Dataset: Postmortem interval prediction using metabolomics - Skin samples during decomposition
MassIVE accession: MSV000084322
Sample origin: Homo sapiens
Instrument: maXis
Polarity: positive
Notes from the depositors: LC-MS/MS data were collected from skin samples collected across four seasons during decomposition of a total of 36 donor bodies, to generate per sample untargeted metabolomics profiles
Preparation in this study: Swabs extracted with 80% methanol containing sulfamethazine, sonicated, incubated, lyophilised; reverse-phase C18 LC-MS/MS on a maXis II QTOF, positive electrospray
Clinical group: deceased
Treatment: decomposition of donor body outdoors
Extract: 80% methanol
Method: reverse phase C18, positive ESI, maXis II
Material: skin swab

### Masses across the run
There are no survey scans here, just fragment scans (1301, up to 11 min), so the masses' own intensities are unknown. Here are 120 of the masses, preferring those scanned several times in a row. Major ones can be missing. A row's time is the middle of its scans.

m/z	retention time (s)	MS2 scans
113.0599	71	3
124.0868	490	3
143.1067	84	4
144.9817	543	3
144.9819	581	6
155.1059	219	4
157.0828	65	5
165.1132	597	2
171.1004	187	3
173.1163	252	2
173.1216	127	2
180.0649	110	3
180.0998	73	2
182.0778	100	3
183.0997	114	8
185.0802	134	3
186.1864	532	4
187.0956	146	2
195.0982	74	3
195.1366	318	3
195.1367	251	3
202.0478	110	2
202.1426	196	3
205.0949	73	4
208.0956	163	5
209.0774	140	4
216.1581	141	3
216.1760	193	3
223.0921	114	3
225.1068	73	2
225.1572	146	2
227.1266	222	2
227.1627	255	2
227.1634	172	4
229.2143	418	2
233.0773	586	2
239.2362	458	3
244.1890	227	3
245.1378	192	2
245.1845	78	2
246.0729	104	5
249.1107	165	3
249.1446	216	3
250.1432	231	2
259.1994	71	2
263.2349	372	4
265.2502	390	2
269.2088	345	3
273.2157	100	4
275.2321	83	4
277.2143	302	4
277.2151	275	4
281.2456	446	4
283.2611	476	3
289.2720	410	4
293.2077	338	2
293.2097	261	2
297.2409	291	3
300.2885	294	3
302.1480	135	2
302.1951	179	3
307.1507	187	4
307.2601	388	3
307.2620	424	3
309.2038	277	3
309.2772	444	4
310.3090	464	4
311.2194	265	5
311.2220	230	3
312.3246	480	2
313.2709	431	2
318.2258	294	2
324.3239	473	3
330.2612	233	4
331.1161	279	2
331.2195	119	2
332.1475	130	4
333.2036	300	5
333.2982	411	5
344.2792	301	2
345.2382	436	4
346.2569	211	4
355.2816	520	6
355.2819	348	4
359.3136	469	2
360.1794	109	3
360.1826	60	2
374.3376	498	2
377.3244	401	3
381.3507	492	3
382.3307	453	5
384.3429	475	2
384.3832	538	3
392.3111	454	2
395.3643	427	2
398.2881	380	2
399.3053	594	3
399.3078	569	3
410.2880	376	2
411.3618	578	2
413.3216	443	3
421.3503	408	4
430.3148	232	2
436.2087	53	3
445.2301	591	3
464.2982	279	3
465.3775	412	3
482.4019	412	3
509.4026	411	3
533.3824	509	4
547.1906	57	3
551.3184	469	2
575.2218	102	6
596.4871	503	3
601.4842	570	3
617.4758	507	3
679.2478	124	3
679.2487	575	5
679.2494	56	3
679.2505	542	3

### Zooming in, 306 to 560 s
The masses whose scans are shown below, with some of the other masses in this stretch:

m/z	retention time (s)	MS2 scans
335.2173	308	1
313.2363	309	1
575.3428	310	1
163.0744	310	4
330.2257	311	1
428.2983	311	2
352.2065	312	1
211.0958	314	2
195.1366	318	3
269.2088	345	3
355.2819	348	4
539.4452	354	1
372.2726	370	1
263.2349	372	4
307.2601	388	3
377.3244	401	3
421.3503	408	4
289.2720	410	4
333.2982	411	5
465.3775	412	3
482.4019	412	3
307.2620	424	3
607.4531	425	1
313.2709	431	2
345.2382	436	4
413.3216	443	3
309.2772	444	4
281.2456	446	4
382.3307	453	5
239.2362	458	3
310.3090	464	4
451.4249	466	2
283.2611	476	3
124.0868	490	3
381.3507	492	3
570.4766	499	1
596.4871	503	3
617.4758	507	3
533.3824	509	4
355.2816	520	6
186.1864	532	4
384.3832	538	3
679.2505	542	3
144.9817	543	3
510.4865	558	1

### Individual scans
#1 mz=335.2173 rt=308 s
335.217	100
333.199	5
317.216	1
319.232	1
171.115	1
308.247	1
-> Best ion formula, uncertain: C18H32NaO4+. Another ion of the same compound would help confirm this.

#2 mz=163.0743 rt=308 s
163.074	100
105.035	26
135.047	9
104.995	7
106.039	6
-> Best ion formula, uncertain: C10H11O2+.
Assigned peaks: 105.035: C7H5O+ (loss of C3H6O); 163.074: C10H11O2+ (precursor)
Structure candidates for C10H10O2 [M+H]+, most likely first: Benzoylacetone, CC(=O)CC(=O)c1ccccc1 38%; 4-ethoxy-2-benzofuran, CCOc1cccc2cocc12 3%; none of these 59%

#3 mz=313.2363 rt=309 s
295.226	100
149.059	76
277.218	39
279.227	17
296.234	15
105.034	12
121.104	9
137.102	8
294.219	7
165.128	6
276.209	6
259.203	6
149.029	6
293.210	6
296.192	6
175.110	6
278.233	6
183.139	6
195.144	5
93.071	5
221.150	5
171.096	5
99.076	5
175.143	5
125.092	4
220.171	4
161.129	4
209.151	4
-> C18H33O4+; most likely C18H32O4 as [M+H]+. No structure assigned.
Assigned peaks: 93.071: C7H9+; 105.034: C7H5O+; 149.059: C9H9O2+; 165.128: C11H17O+; 183.139: C11H19O2+; 259.203: C18H27O+ (loss of 3 H2O); 277.218: C18H29O2+ (loss of 2 H2O); 295.226: C18H31O3+ (loss of H2O)

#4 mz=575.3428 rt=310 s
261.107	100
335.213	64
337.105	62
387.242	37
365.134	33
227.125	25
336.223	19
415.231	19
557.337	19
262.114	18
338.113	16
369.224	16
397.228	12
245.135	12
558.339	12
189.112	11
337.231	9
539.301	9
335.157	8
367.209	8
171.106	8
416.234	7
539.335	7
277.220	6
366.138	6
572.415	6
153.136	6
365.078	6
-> Best ion formula, uncertain: C29H51O11+. This scan alone may not settle the call. Some main peaks are unassigned, so the spectrum may be mixed.

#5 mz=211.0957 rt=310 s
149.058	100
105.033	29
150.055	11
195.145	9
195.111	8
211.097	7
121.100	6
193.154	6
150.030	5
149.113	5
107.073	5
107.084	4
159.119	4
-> Likely 2-(2-Hydroxyethoxy)ethyl benzoate, O=C(OCCOCCO)c1ccccc1 (C11H14O4, [M+H]+). Likely class: Benzene and substituted derivatives. This scan alone may not settle the call.
Assigned peaks: 105.033: C7H5O+ benzoyl; 121.100: C9H13+ (loss of C2H2O4); 149.058: C9H9O2+ (loss of C2H6O2); 211.097: C11H15O4+ (precursor)
Structure candidates for C11H14O4 [M+H]+, most likely first: 2-(2-Hydroxyethoxy)ethyl benzoate, O=C(OCCOCCO)c1ccccc1 77%; none of these 23%

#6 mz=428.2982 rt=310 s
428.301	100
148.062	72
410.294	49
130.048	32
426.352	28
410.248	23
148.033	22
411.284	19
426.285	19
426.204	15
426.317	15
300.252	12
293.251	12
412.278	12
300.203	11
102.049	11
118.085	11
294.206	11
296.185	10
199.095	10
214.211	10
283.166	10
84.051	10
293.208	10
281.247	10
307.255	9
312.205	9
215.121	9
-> Best ion formula, uncertain: C23H42NO6+. This scan alone may not settle the call.
Assigned peaks: 118.085: C5H12NO2+; 130.048: C5H8NO3+; 148.062: C5H10NO4+; 199.095: C10H15O4+; 281.247: C18H33O2+; 293.208: C18H29O3+; 294.206: C17H28NO3+; 296.185: C16H26NO4+; 300.252: C17H34NO3+; 410.294: C23H40NO5+ (loss of H2O); 428.301: C23H42NO6+ (precursor)

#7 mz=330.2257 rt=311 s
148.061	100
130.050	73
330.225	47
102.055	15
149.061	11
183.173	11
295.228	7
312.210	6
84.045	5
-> [M+H]+ of C17H31NO5; probably glutamate dodecanoic acid, CCCCCCCCCCCC(=O)NC(CCC(=O)O)C(=O)O or a near isomer. Likely class: Carboxylic acids and derivatives.
Assigned peaks: 84.045: C4H6NO+; 102.055: C4H8NO2+; 130.050: C5H8NO3+; 148.061: C5H10NO4+; 149.061: C9H9O2+; 183.173: C12H23O+; 330.225: C17H32NO5+ (precursor)

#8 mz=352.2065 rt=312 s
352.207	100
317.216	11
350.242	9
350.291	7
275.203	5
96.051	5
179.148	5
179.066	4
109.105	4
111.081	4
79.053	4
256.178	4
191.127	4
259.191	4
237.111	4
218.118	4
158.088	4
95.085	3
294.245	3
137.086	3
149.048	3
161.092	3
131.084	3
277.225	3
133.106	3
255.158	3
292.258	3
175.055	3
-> Appears at about the same time as scan 7, and together they fit one molecule, C17H31NO5, as [M+H]+ there and [M+Na]+ here. That would make the ion C17H31NNaO5+.

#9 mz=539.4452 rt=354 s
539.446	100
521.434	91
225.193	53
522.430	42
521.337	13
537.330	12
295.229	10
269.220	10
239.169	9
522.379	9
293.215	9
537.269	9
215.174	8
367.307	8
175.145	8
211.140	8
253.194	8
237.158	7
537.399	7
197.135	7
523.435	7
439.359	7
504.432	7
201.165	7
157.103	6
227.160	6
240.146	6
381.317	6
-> Mass differences fit H2O to 521.434. No confident formula. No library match.

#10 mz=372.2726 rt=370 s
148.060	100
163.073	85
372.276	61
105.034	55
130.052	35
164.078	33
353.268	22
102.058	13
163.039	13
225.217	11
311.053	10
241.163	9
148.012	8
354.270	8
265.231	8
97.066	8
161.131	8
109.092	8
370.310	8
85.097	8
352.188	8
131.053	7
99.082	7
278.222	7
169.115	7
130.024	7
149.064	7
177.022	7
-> Best ion formula, uncertain: C20H38NO5+.

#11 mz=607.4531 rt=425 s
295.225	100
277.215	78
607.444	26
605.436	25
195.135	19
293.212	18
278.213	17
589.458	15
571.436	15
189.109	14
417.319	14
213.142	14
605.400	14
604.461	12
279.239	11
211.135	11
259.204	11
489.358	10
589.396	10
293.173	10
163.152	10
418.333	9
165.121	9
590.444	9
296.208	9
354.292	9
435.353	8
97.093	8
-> Mass differences fit 2 H2O to 571.436. No confident formula. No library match.

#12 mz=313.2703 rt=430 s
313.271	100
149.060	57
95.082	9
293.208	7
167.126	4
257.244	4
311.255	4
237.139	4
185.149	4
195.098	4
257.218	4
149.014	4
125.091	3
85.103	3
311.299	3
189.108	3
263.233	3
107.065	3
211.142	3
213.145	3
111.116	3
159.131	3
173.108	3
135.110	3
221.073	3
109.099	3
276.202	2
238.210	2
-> Composition C19H37O3+; not identified further. This scan alone may not settle the call.

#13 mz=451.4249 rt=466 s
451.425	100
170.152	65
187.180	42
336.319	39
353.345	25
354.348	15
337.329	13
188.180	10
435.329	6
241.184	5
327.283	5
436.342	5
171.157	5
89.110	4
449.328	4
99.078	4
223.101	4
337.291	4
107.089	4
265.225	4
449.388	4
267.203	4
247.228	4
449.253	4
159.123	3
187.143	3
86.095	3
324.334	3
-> Best ion formula, uncertain: C28H55N2O2+.
Assigned peaks: 170.152: C10H20NO+; 187.143: C9H19N2O2+; 187.180: C10H23N2O+; 265.225: C16H29N2O+; 353.345: C23H45O2+ (loss of C5H10N2); 451.425: C28H55N2O2+ (precursor)
Structure candidates for C28H54N2O2 [M+H]+, most likely first: N-[2-(octylamino)-2-oxoethyl]octadec-9-enamide, CCCCCCCCC=CCCCCCCCC(=O)NCC(=O)NCCCCCCCC 44%; none of these 56%

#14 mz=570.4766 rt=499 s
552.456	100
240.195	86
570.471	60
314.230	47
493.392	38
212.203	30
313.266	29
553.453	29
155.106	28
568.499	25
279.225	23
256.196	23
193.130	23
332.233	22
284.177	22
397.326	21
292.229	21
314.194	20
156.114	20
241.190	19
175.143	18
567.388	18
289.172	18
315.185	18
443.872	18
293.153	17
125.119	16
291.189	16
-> Best ion formula, uncertain: C33H64NO6+. This scan alone may not settle the call.

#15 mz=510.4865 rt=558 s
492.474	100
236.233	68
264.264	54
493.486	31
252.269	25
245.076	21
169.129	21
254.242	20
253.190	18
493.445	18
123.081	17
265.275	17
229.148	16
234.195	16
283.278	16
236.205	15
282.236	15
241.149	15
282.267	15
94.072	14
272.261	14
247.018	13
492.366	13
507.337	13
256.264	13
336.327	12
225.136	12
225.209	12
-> Probably Cer 32:1;O2, C32H63NO3, as [M+H]+. Some main peaks are unassigned, so the spectrum may be mixed.

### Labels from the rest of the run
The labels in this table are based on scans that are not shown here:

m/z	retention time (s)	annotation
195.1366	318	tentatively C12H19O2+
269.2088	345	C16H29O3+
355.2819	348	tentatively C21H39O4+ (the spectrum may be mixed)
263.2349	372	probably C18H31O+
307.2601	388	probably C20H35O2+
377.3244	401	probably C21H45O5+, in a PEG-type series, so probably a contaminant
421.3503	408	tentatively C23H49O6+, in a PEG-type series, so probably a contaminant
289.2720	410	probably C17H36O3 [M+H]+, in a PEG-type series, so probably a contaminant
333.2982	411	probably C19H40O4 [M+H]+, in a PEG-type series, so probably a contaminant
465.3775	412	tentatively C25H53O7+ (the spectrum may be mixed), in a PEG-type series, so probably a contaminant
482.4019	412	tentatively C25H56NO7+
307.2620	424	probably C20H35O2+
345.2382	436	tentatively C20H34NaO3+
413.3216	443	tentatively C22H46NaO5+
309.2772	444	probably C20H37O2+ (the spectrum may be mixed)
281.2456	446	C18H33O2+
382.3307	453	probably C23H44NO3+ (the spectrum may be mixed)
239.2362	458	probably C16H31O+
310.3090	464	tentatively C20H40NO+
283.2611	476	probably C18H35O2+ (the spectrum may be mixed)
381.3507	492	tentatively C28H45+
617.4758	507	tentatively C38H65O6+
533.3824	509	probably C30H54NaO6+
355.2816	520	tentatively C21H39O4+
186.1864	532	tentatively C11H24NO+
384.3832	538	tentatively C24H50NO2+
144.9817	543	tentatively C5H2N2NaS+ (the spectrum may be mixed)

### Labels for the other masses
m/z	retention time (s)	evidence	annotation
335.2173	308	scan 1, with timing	probably [M+Na]+ of the molecule that gives 313.2363 (C18H32O4)
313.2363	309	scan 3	probably C18H32O4 [M+H]+
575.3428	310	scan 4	tentatively C29H51O11+ (the spectrum may be mixed)
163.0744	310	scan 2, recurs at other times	tentatively C10H11O2+ (perhaps background, or a peak's tail)
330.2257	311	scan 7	likely glutamate dodecanoic acid or an isomer, C17H31NO5 [M+H]+
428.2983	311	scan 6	tentatively C23H42NO6+
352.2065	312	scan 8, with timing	probably [M+Na]+ of the molecule that gives 330.2257 (likely glutamate dodecanoic acid or an isomer)
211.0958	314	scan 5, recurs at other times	likely 2-(2-Hydroxyethoxy)ethyl benzoate, C11H14O4 [M+H]+, usually a lab contaminant (perhaps background, or a peak's tail)
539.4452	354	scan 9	unknown
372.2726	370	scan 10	tentatively C20H38NO5+
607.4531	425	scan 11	unknown
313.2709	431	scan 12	probably C19H37O3+
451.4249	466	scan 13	tentatively C28H55N2O2+
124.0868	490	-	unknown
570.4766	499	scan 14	tentatively C33H64NO6+
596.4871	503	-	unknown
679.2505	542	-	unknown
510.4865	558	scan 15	likely Cer 32:1;O2, C32H63NO3 [M+H]+ (the spectrum may be mixed)

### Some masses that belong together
- At 309 s, 2 masses probably come from one molecule, C18H32O4: 313.2363 [M+H]+ and 335.2173 [M+Na]+.
- At 311 s, 2 masses probably come from one molecule, likely glutamate dodecanoic acid or an isomer (C17H31NO5): 330.2257 [M+H]+ and 352.2065 [M+Na]+.